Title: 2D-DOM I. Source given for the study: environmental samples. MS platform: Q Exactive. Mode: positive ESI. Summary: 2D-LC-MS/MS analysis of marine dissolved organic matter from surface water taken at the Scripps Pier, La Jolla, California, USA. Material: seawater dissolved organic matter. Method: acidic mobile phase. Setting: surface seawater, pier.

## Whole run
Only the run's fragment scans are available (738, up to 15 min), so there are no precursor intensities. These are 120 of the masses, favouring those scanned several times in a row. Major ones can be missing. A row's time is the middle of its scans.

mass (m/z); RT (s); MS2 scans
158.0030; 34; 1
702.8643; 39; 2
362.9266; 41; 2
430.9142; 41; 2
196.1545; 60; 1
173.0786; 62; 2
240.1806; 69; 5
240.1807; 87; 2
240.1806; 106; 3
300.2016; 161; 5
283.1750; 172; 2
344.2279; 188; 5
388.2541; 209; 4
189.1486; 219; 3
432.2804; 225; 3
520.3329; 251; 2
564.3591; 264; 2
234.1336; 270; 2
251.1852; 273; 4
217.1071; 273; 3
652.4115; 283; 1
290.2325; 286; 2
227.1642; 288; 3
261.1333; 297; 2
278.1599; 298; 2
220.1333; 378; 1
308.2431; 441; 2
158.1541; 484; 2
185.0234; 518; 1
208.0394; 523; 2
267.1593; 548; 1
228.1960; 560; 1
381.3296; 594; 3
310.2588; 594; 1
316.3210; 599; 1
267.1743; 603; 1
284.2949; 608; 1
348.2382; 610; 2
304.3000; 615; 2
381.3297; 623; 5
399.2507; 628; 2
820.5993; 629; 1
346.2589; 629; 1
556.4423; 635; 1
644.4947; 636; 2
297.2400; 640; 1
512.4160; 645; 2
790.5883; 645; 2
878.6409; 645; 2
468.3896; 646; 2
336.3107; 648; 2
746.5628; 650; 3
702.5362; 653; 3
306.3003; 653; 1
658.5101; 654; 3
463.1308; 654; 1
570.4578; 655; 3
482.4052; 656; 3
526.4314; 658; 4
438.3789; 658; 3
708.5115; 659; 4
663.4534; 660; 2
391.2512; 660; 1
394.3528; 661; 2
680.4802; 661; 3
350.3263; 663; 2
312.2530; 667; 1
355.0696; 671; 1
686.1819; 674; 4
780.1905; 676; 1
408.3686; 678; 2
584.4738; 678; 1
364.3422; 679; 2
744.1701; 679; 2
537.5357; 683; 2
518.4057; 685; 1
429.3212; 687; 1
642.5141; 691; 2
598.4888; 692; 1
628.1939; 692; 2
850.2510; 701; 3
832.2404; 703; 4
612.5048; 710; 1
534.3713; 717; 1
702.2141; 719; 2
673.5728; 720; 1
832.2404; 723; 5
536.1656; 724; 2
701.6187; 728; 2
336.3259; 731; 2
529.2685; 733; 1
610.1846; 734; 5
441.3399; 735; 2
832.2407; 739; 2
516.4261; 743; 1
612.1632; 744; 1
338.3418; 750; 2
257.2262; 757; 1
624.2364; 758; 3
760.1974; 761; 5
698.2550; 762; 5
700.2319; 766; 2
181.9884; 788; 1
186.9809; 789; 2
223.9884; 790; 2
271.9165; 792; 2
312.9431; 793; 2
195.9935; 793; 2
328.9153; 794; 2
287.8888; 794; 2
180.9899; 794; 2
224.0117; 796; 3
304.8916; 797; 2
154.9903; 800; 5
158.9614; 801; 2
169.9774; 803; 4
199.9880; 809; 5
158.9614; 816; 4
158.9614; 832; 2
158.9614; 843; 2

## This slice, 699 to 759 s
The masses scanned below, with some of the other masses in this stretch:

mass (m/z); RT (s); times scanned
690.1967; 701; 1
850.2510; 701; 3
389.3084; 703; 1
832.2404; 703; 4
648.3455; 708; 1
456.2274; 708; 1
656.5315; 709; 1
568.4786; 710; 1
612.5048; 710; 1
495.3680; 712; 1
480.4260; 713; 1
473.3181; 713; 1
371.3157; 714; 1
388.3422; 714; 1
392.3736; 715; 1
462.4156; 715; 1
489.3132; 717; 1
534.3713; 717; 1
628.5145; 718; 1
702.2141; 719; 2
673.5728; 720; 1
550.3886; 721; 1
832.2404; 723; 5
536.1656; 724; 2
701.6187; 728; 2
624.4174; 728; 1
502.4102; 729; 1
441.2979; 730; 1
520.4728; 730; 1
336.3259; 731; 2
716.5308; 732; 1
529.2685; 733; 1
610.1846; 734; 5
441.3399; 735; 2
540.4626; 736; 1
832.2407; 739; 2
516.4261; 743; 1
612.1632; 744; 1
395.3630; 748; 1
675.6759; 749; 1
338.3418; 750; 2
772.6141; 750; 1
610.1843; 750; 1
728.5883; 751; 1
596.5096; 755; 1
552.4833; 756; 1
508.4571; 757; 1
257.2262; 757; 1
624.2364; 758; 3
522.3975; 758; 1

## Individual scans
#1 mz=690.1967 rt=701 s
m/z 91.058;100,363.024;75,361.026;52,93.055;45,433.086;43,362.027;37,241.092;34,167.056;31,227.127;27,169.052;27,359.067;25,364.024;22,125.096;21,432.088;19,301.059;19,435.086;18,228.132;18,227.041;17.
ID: Fragments with one fitting formula: 169.052 C9H5N4+, 125.096 C8H13O+, 93.055 C3H9O3+.

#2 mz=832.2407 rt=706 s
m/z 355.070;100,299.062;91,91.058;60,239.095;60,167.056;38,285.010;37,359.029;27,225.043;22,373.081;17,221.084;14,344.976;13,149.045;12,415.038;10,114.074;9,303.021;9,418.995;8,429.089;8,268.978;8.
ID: Likely siloxane background ion. Confidence 0.95.

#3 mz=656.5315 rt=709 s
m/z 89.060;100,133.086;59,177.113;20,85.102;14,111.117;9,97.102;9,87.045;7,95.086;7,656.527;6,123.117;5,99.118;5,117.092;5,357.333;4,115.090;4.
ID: Tentatively CCCCCCCCCCCCCCCCOCCOCCOCCOCCOCCOCCOCCOCCOCCO or a related isomer (C34H70O10, [M+NH4]+). Confidence 0.66.
Peaks:
- 656.527 precursor
- 123.117 C9H15+
- 117.092 C6H13O2+
- 111.117 C8H15+
- 99.118 C7H15+
- 97.102 C7H13+
- 95.086 C7H11+
- 87.045 C4H7O2+
- 85.102 C6H13+

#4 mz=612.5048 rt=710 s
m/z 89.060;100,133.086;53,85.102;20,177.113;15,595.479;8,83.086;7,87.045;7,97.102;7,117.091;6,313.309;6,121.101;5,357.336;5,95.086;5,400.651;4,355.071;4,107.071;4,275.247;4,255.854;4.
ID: Tentatively CCCCCCCCCCCCCCCCOCCOCCOCCOCCOCCOCCOCCOCCO or a related isomer (C32H66O9, [M+NH4]+). Confidence 0.53. Likely class: Organooxygen compounds.
Peaks:
- 595.479 C32H67O9+ loss of NH3
- 121.101 C9H13+
- 117.091 C6H13O2+
- 97.102 C7H13+
- 95.086 C7H11+
- 87.045 C4H7O2+
- 85.102 C6H13+
- 83.086 C6H11+

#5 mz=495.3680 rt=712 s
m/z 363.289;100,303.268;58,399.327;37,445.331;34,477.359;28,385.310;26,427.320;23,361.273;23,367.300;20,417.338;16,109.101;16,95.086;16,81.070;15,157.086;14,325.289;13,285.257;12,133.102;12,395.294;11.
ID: Likely formula C29H50O6 ([M+H]+, ion C29H51O6+).

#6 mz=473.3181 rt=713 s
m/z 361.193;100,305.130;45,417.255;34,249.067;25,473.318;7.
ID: Likely formula C29H45O3P ([M+H]+, ion C29H46O3P+).

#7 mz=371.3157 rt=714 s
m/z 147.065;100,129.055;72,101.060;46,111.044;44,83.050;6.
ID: Level 2: Di(2-ethylhexyl) adipate | C22H42O4 | [M+H]+ | CCCCC(CC)COC(=O)CCCCC(=O)OCC(CC)CCCC. Class: Fatty Acyls.
Peaks:
- 147.065 C6H11O4+
- 129.055 C6H9O3+
- 111.044 C6H7O2+
- 101.060 C5H9O2+

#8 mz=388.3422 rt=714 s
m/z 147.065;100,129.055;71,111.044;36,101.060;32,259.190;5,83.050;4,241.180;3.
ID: Elutes with scan 7, and the two masses fit one molecule, C22H42O4, as [M+H]+ there and [M+NH4]+ here. So this ion is probably C22H46NO4+.
Peaks:
- 147.065 C6H11O4+
- 129.055 C6H9O3+
- 111.044 C6H7O2+
- 101.060 C5H9O2+
- 83.050 C5H7O+

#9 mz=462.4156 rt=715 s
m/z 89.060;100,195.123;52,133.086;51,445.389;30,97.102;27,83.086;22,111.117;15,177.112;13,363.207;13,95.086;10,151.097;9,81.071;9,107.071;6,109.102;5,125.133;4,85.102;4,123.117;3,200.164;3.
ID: Tentatively 2-[2-[2-(2-octadec-9-enoxyethoxy)ethoxy]ethoxy]ethanol, CCCCCCCCC=CCCCCCCCCOCCOCCOCCOCCO or a related isomer (C26H52O5, [M+NH4]+). Confidence 0.63. Likely class: Organooxygen compounds.
Peaks:
- 445.389 C26H53O5+ loss of NH3
- 195.123 C8H19O5+
- 151.097 C6H15O4+
- 125.133 C9H17+
- 111.117 C8H15+
- 109.102 C8H13+
- 107.071 C4H11O3+
- 97.102 C7H13+
- 95.086 C7H11+
- 83.086 C6H11+
- 81.071 C6H9+

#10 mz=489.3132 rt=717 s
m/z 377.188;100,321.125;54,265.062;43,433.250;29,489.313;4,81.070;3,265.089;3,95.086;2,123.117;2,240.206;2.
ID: Likely formula C29H45O4P ([M+H]+, ion C29H46O4P+).

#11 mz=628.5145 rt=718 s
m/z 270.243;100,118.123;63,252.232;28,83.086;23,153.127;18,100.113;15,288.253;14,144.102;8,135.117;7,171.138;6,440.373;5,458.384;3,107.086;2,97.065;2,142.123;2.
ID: Likely formula C36H69NO7 ([M+H]+, ion C36H70NO7+). Confidence 0.99. Likely class: Fatty Acyls.
Peaks:
- 252.232 C16H30NO+
- 171.138 C10H19O2+
- 153.127 C10H17O+
- 144.102 C7H14NO2+
- 135.117 C10H15+
- 118.123 C6H16NO+
- 100.113 C6H14N+
- 83.086 C6H11+
Chance of each structure for C36H69NO7 [M+H]+:
- CCCCCCCC(O)CC(=O)OC(CCCCCCC)CC(=O)OC(CCCCCCC)CC(=O)NC(CO)CC(C)C (in silico) 0.16
- other 0.84

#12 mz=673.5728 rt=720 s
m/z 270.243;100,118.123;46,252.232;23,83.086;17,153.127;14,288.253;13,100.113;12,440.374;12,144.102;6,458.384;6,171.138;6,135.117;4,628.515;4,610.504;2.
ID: Fragments with one fitting formula: 171.138 C10H19O2+, 153.127 C10H17O+, 144.102 C7H14NO2+, 118.123 C6H16NO+, 100.113 C6H14N+, 83.086 C6H11+.

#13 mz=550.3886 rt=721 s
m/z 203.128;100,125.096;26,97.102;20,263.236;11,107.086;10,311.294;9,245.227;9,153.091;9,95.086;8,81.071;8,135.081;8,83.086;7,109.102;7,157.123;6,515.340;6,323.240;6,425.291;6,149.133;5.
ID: Fragments with one fitting formula: 157.123 C9H17O2+, 135.081 C9H11O+, 125.096 C8H13O+, 109.102 C8H13+, 107.086 C8H11+, 97.102 C7H13+, 95.086 C7H11+, 83.086 C6H11+, 81.071 C6H9+.

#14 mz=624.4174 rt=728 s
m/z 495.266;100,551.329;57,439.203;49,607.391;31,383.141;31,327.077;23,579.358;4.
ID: Tentative composition C38H59NO4P+.

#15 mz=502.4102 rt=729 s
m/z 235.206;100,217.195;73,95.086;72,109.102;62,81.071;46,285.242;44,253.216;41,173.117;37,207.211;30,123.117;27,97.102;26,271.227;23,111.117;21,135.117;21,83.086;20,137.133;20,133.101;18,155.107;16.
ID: Likely formula C28H52O6 ([M+NH4]+, ion C28H56NO6+). Confidence 0.94.
Peaks:
- 253.216 C16H29O2+
- 235.206 C16H27O+
- 217.195 C16H25+
- 207.211 C15H27+
- 173.117 C9H17O3+
- 155.107 C9H15O2+
- 137.133 C10H17+
- 135.117 C10H15+
- 133.101 C10H13+
- 123.117 C9H15+
- 111.117 C8H15+
- 109.102 C8H13+
- 97.102 C7H13+
- 95.086 C7H11+
- 83.086 C6H11+
- 81.071 C6H9+

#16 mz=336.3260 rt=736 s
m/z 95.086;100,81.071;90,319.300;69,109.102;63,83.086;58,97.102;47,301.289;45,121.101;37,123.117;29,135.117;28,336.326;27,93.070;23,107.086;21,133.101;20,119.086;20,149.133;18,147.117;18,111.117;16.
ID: Likely formula C22H41NO ([M+H]+, ion C22H42NO+). Confidence 0.95.
Peaks:
- 336.326 precursor
- 319.300 C22H39O+ loss of NH3
- 149.133 C11H17+ loss of C11H25NO
- 147.117 C11H15+
- 135.117 C10H15+
- 133.101 C10H13+
- 123.117 C9H15+
- 121.101 C9H13+
- 119.086 C9H11+
- 111.117 C8H15+
- 109.102 C8H13+
- 107.086 C8H11+
- 97.102 C7H13+
- 95.086 C7H11+
- 93.070 C7H9+
- 83.086 C6H11+
- 81.071 C6H9+

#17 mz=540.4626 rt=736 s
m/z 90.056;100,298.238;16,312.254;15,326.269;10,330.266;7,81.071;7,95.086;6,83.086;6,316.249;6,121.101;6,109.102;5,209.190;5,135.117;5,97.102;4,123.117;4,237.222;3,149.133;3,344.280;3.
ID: Likely formula C32H61NO5 ([M+H]+, ion C32H62NO5+). Confidence 0.99. Likely class: Carboxylic acids and derivatives.
Peaks:
- 326.269 C19H36NO3+
- 316.249 C17H34NO4+
- 312.254 C18H34NO3+
- 209.190 C14H25O+
- 135.117 C10H15+
- 121.101 C9H13+
- 109.102 C8H13+
- 97.102 C7H13+
- 95.086 C7H11+
- 90.056 C3H8NO2+
- 83.086 C6H11+
- 81.071 C6H9+

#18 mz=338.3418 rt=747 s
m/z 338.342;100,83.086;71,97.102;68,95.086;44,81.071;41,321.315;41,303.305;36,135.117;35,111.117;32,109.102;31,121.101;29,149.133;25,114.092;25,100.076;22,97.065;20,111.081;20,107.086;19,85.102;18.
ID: Ion formula C22H44NO+; adduct and structure open. Confidence 1.00. Likely class: Fatty Acyls. Possibly formed in the source.
Peaks:
- 338.342 precursor
- 149.133 C11H17+
- 135.117 C10H15+
- 121.101 C9H13+
- 114.092 C6H12NO+
- 111.117 C8H15+
- 111.081 C7H11O+
- 109.102 C8H13+
- 107.086 C8H11+
- 100.076 C5H10NO+
- 97.102 C7H13+
- 97.065 C6H9O+
- 95.086 C7H11+
- 85.102 C6H13+
- 83.086 C6H11+
- 81.071 C6H9+

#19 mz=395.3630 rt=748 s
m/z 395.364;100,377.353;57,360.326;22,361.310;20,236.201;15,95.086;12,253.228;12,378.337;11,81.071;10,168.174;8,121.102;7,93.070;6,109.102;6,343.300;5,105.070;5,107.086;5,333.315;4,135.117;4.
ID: Ion formula C24H47N2O2+; adduct and structure open. Confidence 0.99.
Peaks:
- 395.364 precursor
- 377.353 C24H45N2O+ loss of H2O
- 360.326 C24H42NO+ loss of H2O + NH3
- 253.228 C15H29N2O+ loss of C9H18O
- 236.201 C15H26NO+ loss of C9H21NO
- 168.174 C11H22N+
- 135.117 C10H15+
- 121.102 C9H13+
- 109.102 C8H13+
- 107.086 C8H11+
- 105.070 C8H9+
- 95.086 C7H11+
- 93.070 C7H9+
- 81.071 C6H9+

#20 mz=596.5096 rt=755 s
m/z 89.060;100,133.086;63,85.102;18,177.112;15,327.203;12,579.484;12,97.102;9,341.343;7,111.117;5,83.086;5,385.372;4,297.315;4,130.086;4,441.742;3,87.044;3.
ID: Likely formula C32H66O8 ([M+NH4]+, ion C32H70NO8+). Confidence 0.96. Likely class: Organooxygen compounds.
Peaks:
- 579.484 C32H67O8+ loss of NH3
- 327.203 C14H31O8+
- 111.117 C8H15+
- 97.102 C7H13+
- 85.102 C6H13+
- 83.086 C6H11+
Chance of each structure for C32H66O8 [M+NH4]+:
- CCCCCCCCCCCCCCCCCCOCCOCCOCCOCCOCCOCCOCCO 0.51
- other 0.49

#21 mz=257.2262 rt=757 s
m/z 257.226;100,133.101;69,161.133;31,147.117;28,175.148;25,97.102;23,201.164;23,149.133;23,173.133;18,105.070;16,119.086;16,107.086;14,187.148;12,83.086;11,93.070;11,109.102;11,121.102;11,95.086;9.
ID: Ion formula C19H29+; adduct and structure open. Confidence 1.00.
Peaks:
- 257.226 precursor
- 201.164 C15H21+ loss of C4H8
- 187.148 C14H19+ loss of C5H10
- 175.148 C13H19+ loss of C6H10
- 173.133 C13H17+ loss of C6H12
- 161.133 C12H17+ loss of C7H12
- 149.133 C11H17+ loss of C8H12
- 147.117 C11H15+ loss of C8H14
- 133.101 C10H13+ loss of C9H16
- 121.102 C9H13+ loss of C10H16
- 119.086 C9H11+ loss of C10H18
- 109.102 C8H13+ loss of C11H16
- 107.086 C8H11+ loss of C11H18
- 105.070 C8H9+ loss of C11H20
- 97.102 C7H13+ loss of C12H16
- 95.086 C7H11+ loss of C12H18
- 93.070 C7H9+ loss of C12H20
- 83.086 C6H11+ loss of C13H18

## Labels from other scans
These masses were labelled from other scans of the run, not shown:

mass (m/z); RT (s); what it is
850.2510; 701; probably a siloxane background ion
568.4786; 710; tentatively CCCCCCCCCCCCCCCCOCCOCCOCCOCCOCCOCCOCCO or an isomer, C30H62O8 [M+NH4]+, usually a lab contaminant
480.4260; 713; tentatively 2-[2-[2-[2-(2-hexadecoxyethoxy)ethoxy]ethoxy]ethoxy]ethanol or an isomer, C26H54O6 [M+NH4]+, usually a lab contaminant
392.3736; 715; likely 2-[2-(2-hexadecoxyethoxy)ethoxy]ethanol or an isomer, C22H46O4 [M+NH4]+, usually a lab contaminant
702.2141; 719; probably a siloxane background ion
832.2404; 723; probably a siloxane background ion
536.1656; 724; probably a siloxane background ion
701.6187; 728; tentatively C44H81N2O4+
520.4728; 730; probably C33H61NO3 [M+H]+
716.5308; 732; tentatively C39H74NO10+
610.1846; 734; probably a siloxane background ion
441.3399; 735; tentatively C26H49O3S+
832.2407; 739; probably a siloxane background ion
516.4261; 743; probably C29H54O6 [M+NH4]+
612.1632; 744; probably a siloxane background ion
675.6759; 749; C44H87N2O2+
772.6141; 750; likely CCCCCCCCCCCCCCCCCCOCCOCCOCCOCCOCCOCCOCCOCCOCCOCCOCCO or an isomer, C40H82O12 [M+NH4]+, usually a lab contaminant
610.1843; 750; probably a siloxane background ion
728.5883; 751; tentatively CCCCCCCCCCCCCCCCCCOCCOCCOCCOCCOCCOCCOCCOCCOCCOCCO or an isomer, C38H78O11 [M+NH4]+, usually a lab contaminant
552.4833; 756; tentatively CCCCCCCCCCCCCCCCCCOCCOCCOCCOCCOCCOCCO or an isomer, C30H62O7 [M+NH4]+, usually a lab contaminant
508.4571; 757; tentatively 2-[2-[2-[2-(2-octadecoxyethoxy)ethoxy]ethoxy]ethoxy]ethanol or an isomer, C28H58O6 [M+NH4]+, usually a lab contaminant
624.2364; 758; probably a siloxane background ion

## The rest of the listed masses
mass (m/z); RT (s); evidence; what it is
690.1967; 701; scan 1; no label
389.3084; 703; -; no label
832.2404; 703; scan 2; probably a siloxane background ion
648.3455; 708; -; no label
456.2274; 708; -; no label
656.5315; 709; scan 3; tentatively CCCCCCCCCCCCCCCCOCCOCCOCCOCCOCCOCCOCCOCCOCCO or an isomer, C34H70O10 [M+NH4]+, usually a lab contaminant
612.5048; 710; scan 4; tentatively CCCCCCCCCCCCCCCCOCCOCCOCCOCCOCCOCCOCCOCCO or an isomer, C32H66O9 [M+NH4]+, usually a lab contaminant
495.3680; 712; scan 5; probably C29H50O6 [M+H]+
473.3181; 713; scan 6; probably C29H45O3P [M+H]+
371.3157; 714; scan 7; putatively Di(2-ethylhexyl) adipate, C22H42O4 [M+H]+, usually a lab contaminant
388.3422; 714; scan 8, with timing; probably [M+NH4]+ of the molecule that gives 371.3157 (putatively Di(2-ethylhexyl) adipate), usually a lab contaminant
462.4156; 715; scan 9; tentatively 2-[2-[2-(2-octadec-9-enoxyethoxy)ethoxy]ethoxy]ethanol or an isomer, C26H52O5 [M+NH4]+, usually a lab contaminant
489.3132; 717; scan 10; probably C29H45O4P [M+H]+
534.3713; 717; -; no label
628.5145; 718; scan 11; probably C36H69NO7 [M+H]+
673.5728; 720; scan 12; no label
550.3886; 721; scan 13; no label
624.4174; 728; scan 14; tentatively C38H59NO4P+
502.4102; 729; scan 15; probably C28H52O6 [M+NH4]+
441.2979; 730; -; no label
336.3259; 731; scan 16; probably C22H41NO [M+H]+
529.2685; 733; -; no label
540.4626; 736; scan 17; probably C32H61NO5 [M+H]+
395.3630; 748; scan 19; C24H47N2O2+
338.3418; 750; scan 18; C22H44NO+
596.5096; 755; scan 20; probably C32H66O8 [M+NH4]+
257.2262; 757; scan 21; C19H29+
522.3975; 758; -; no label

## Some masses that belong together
- At 714 s, 2 masses probably come from one molecule, putatively Di(2-ethylhexyl) adipate (C22H42O4), usually a lab contaminant: 371.3157 [M+H]+ and 388.3422 [M+NH4]+.